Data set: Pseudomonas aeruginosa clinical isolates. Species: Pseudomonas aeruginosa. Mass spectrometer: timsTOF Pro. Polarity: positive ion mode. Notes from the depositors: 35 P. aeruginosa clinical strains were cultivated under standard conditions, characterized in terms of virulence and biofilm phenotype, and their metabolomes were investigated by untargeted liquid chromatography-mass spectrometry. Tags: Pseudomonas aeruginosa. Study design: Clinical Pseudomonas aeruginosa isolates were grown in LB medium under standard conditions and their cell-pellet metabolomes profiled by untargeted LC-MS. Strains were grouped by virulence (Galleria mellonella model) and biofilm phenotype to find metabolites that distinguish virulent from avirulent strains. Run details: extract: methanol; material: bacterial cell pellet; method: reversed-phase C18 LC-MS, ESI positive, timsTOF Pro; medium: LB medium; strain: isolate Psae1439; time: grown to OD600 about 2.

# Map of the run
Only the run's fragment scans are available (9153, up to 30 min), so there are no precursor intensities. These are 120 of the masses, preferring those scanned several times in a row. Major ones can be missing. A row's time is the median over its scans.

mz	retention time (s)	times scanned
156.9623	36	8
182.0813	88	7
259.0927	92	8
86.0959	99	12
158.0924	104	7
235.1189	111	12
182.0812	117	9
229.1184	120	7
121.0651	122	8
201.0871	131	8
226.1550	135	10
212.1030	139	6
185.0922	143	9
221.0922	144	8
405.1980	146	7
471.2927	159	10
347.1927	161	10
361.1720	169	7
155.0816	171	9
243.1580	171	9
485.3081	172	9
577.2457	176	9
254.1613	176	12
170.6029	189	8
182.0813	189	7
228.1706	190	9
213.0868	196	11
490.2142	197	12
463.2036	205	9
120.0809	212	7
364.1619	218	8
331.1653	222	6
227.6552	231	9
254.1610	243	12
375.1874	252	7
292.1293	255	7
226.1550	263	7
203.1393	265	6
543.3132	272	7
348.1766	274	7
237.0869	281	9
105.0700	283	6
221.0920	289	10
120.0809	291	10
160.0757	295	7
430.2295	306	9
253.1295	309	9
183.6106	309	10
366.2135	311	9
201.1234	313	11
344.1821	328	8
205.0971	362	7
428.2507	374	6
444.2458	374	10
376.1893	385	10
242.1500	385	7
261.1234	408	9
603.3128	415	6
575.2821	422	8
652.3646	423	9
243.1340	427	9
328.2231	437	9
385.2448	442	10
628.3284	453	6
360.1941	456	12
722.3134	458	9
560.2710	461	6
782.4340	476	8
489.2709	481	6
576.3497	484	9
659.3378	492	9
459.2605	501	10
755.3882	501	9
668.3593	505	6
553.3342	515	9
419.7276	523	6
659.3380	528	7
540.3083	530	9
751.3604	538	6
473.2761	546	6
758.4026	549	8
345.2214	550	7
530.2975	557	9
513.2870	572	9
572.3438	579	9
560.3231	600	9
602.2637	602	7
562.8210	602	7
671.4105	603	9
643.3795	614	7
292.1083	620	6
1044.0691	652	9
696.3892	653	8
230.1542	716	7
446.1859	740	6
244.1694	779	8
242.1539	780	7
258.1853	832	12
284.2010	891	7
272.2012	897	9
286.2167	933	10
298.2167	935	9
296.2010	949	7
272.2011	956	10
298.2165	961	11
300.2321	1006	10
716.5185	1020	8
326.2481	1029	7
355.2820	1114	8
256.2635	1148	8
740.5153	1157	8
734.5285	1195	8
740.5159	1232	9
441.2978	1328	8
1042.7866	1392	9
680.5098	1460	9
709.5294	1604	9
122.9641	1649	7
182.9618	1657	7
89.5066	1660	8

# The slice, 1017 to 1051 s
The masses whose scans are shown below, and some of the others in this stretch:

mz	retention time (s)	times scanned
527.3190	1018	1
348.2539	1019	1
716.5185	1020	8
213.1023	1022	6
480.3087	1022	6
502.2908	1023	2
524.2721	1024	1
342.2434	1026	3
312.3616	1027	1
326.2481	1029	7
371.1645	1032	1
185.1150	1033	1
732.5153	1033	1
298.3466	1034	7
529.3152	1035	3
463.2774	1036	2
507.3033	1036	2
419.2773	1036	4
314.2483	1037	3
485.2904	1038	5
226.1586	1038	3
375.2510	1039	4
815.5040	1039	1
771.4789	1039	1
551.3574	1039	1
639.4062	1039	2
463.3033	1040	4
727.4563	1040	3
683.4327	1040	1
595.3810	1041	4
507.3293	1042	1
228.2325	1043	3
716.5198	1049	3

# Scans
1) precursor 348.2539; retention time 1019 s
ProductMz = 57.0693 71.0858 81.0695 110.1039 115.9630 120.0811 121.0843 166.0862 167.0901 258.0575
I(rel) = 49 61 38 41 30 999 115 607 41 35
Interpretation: Putatively N-Dodecanoylphenylalanine (C21H33NO3, [M+H]+): CCCCCCCCCCCC(=O)NC(Cc1ccccc1)C(=O)O Chain, branch and double-bond positions are not determined.
Peak assignments: 166.0862 C9H12NO2+; 120.0811 C8H10N+; 81.0695 C6H9+; 71.0858 C5H11+; 57.0693 C4H9+

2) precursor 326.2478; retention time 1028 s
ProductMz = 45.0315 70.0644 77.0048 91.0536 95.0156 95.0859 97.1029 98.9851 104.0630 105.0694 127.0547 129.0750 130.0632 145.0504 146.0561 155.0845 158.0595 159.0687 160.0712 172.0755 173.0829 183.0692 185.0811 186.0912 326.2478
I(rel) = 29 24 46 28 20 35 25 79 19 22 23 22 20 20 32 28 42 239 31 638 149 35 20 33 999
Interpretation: C22H32NO+; most likely C22H31NO as [M+H]+. No structure assigned. Class: Quinolines and derivatives.
Peak assignments: 326.2478 precursor; 186.0912 C12H12NO+; 173.0829 C11H11NO+•; 172.0755 C11H10NO+; 159.0687 C10H9NO+•; 158.0595 C10H8NO+; 95.0859 C7H11+; 91.0536 C7H7+

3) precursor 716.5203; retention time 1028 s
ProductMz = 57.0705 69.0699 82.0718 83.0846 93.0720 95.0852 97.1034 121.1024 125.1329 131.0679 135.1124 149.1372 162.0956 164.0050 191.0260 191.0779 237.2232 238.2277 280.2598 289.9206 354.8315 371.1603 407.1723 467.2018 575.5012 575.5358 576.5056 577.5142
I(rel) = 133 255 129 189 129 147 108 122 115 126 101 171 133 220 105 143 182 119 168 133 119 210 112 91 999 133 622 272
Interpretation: [M+H]+ of PE 34:2, C39H74NO8P (rule-based lipid annotation).
Peak assignments: 575.5012 C37H67O4+; 407.1723 C17H30NO8P+•; 371.1603 C18H28O6P+; 125.1329 C9H17+; 95.0852 C7H11+; 83.0846 C6H11+; 69.0699 C5H9+; 57.0705 C4H9+

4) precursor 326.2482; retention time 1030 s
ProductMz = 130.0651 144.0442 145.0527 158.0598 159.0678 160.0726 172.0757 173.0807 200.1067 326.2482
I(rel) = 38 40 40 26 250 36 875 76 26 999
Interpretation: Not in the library, but it fragments like Evocarpine (CCCCC=CCCCCCCCc1cc(=O)c2ccccc2n1C) offset by -14.0157 = -CH2. Ion C22H32NO+, neutral C22H31NO. Most simply one CH2 fewer (demethylated form or lower homolog), position undetermined. The formula is firmer than the structure.
Peak assignments: 326.2482 precursor; 200.1067 C13H14NO+; 172.0757 C11H10NO+; 159.0678 C10H9NO+•; 158.0598 C10H8NO+; 144.0442 C9H6NO+; 130.0651 C9H8N+

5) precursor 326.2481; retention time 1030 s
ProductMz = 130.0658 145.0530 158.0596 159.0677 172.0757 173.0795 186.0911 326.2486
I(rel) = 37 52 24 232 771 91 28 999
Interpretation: C22H32NO+; most likely C22H31NO as [M+H]+. No structure assigned. Class: Quinolines and derivatives.
Peak assignments: 326.2486 precursor; 172.0757 C11H10NO+; 159.0677 C10H9NO+•; 130.0658 C9H8N+

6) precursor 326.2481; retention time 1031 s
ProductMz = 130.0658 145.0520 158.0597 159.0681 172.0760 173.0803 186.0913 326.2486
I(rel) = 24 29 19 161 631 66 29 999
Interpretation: C22H32NO+; most likely C22H31NO as [M+H]+. No structure assigned. Class: Quinolines and derivatives.
Peak assignments: 326.2486 precursor; 186.0913 C12H12NO+; 172.0760 C11H10NO+; 159.0681 C10H9NO+•

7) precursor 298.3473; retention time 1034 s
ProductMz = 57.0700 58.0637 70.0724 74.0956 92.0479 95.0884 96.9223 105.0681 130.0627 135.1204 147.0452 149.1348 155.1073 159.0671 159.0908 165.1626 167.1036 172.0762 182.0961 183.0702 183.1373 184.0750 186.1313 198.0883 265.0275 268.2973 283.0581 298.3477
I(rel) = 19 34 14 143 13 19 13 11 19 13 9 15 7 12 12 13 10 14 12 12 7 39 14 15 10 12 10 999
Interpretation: Composition C20H44N+; not identified further. Class: Organonitrogen compounds.
Peak assignments: 298.3477 precursor; 74.0956 C4H12N+; 57.0700 C4H9+

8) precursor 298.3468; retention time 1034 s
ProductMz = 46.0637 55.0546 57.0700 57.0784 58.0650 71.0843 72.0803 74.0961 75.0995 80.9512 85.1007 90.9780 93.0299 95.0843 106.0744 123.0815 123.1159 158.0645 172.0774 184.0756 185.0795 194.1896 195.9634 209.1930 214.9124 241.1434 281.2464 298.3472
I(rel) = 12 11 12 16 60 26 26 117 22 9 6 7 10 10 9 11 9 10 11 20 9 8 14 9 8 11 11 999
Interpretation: Composition C20H44N+; not identified further. Class: Organonitrogen compounds.
Peak assignments: 298.3472 precursor; 85.1007 C6H13+; 74.0961 C4H12N+; 72.0803 C4H10N+; 58.0650 C3H8N+; 57.0700 C4H9+; 55.0546 C4H7+

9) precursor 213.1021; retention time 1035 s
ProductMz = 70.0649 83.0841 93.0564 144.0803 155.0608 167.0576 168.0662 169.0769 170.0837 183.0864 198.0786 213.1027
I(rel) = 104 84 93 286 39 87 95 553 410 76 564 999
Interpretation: [M+H]+, C13H12N2O, Cc1nccc2c1[nH]c1cc(OC)ccc12, Harmine [level 2]. Class: Harmala alkaloids.
Peak assignments: 213.1027 precursor; 198.0786 C12H10N2O+•; 170.0837 C11H10N2+•; 169.0769 C11H9N2+ (loss of C2H4O); 155.0608 C10H7N2+ (loss of C3H6O); 144.0803 C10H10N+ (loss of C3H3NO); 93.0564 C6H7N+•

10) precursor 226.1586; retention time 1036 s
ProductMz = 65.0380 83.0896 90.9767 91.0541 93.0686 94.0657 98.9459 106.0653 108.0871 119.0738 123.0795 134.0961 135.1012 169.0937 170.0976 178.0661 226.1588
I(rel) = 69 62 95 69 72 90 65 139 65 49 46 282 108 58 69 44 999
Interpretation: Composition C16H20N+; not identified further.
Peak assignments: 226.1588 precursor; 170.0976 C12H12N+ (loss of C4H8); 134.0961 C9H12N+ (loss of C7H8); 119.0738 C8H9N+•; 106.0653 C7H8N+; 94.0657 C6H8N+; 91.0541 C7H7+; 65.0380 C5H5+

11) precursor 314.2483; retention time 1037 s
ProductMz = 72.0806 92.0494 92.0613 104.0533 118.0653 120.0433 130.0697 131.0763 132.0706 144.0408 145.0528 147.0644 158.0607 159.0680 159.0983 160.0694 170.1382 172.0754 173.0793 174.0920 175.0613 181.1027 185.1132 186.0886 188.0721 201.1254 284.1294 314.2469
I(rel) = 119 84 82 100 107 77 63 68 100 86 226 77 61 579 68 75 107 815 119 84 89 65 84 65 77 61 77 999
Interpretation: C21H32NO+; most likely C21H31NO as [M+H]+. No structure assigned. Class: Quinolines and derivatives.
Peak assignments: 314.2469 precursor; 174.0920 C11H12NO+; 172.0754 C11H10NO+; 159.0680 C10H9NO+•; 158.0607 C10H8NO+; 145.0528 C9H7NO+•; 118.0653 C8H8N+; 92.0613 C7H8+•; 92.0494 C6H6N+; 72.0806 C4H10N+
Chance of each structure for C21H31NO [M+H]+: 2-Dodecyl-1H-quinolin-4-one, CCCCCCCCCCCCc1cc(=O)c2ccccc2[nH]1 32%; 6-dodecylquinolin-8-ol, CCCCCCCCCCCCc1cc(O)c2ncccc2c1 3%; something else 65%

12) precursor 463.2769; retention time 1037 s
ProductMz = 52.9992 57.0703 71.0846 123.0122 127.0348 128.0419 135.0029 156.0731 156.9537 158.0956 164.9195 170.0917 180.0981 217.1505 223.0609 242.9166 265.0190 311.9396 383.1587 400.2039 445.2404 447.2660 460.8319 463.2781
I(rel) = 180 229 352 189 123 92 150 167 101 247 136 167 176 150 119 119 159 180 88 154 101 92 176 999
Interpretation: Low-mass fragments fit 170.0917 C7H12N3O2+, 57.0703 C4H9+.

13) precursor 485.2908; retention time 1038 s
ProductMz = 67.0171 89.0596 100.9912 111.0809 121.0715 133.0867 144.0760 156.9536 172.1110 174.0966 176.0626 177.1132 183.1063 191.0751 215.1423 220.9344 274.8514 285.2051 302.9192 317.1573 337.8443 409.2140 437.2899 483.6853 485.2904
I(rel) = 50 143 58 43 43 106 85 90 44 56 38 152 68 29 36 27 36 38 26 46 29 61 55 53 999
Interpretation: Low-mass fragments fit 133.0867 C6H13O3+, 111.0809 C7H11O+, 89.0596 C4H9O2+. Often a marker: 133.0867 (polyethylene glycol unit), 89.0596 (polyethylene glycol unit); isomers are possible.

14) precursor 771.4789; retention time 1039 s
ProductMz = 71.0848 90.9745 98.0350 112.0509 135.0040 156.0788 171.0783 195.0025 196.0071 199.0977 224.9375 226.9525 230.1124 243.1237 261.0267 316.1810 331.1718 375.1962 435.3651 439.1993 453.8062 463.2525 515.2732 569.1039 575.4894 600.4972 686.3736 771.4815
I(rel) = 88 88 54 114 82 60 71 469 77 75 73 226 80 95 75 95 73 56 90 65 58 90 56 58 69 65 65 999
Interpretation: Low-mass fragments fit 98.0350 C3H4N3O+, 71.0848 C5H11+.

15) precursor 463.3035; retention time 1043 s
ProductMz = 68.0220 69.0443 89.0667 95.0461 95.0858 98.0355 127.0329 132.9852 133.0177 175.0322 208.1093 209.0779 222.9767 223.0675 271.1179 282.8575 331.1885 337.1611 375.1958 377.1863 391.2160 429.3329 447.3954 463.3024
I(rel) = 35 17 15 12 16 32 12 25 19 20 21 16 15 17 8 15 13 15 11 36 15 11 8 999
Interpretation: Low-mass fragments fit 95.0858 C7H11+, 69.0443 C3H5N2+.

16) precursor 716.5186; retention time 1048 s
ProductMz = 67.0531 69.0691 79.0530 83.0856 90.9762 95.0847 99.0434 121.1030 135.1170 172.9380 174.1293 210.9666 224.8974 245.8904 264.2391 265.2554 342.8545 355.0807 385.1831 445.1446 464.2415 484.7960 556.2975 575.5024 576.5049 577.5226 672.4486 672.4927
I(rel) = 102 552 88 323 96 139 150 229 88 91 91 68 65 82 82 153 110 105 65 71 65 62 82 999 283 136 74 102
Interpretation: phosphatidylethanolamine; PE 34:2; C39H74NO8P; [M+H]+.
Peak assignments: 575.5024 C37H67O4+; 464.2415 C21H39NO8P+; 135.1170 C10H15+; 99.0434 C5H7O2+; 95.0847 C7H11+; 83.0856 C6H11+; 69.0691 C5H9+

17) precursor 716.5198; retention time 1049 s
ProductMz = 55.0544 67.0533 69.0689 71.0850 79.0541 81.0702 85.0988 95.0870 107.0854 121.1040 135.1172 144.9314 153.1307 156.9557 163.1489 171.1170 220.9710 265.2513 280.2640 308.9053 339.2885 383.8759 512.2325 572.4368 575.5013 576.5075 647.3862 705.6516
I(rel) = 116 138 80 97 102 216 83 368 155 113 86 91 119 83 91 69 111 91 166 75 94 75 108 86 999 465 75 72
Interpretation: PE 34:2, C39H74NO8P, [M+H]+; phosphatidylethanolamine by its class-specific fragments. Only the total of carbons and double bonds is known.
Peak assignments: 575.5013 C37H67O4+; 339.2885 C21H39O3+; 280.2640 C18H34NO+; 171.1170 C13H15+; 163.1489 C12H19+; 135.1172 C10H15+; 107.0854 C8H11+; 81.0702 C6H9+; 79.0541 C6H7+; 71.0850 C5H11+; 55.0544 C4H7+

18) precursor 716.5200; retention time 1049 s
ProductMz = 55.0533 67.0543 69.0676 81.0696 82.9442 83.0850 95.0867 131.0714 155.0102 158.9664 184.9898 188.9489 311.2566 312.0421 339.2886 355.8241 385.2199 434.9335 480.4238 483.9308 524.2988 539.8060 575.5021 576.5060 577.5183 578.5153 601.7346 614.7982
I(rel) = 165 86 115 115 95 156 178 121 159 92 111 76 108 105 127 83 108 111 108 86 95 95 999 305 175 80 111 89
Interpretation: phosphatidylethanolamine; PE 34:2; C39H74NO8P; [M+H]+.
Peak assignments: 578.5153 C36H68NO4+; 577.5183 C37H69O4+; 575.5021 C37H67O4+; 339.2886 C21H39O3+; 155.0102 C3H8O5P+; 83.0850 C6H11+; 81.0696 C6H9+; 67.0543 C5H7+; 55.0533 C4H7+

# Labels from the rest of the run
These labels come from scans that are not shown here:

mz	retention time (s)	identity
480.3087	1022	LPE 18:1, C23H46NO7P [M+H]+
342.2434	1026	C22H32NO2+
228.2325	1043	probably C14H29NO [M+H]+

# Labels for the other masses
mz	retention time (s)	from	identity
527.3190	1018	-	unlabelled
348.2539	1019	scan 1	putatively N-Dodecanoylphenylalanine or an isomer, C21H33NO3 [M+H]+
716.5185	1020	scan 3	PE 34:2, C39H74NO8P [M+H]+
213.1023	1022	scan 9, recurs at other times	putatively Harmine, C13H12N2O [M+H]+ (perhaps background, or a peak's tail)
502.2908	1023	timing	probably [M+Na]+ of the molecule that gives 480.3087 (LPE 18:1)
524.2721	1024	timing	probably [M+2Na-H]+ of the molecule that gives 480.3087 (LPE 18:1)
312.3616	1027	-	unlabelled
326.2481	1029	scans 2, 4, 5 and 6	probably C22H31NO [M+H]+
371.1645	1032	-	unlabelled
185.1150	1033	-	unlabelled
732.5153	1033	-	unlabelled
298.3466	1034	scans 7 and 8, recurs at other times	C20H44N+ (perhaps background, or a peak's tail)
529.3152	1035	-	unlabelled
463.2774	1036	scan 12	unlabelled
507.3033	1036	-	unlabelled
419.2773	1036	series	likely a PEG-type polymer or detergent, one of a series with steps of C2H4O
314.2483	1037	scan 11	probably C21H31NO [M+H]+
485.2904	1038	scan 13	unlabelled
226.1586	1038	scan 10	C16H20N+
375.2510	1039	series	likely a PEG-type polymer or detergent, one of a series with steps of C2H4O
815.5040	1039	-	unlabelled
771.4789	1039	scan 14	unlabelled
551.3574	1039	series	likely a PEG-type polymer or detergent, one of a series with steps of C2H4O
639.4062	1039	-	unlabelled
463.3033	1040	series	likely a PEG-type polymer or detergent, one of a series with steps of C2H4O
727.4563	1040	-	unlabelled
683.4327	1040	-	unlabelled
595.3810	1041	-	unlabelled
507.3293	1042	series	likely a PEG-type polymer or detergent, one of a series with steps of C2H4O
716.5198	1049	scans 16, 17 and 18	PE 34:2, C39H74NO8P [M+H]+

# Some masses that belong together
- At 1022 s, 3 masses probably come from one molecule, LPE 18:1 (C23H46NO7P): 480.3087 [M+H]+, 502.2908 [M+Na]+ and 524.2721 [M+2Na-H]+.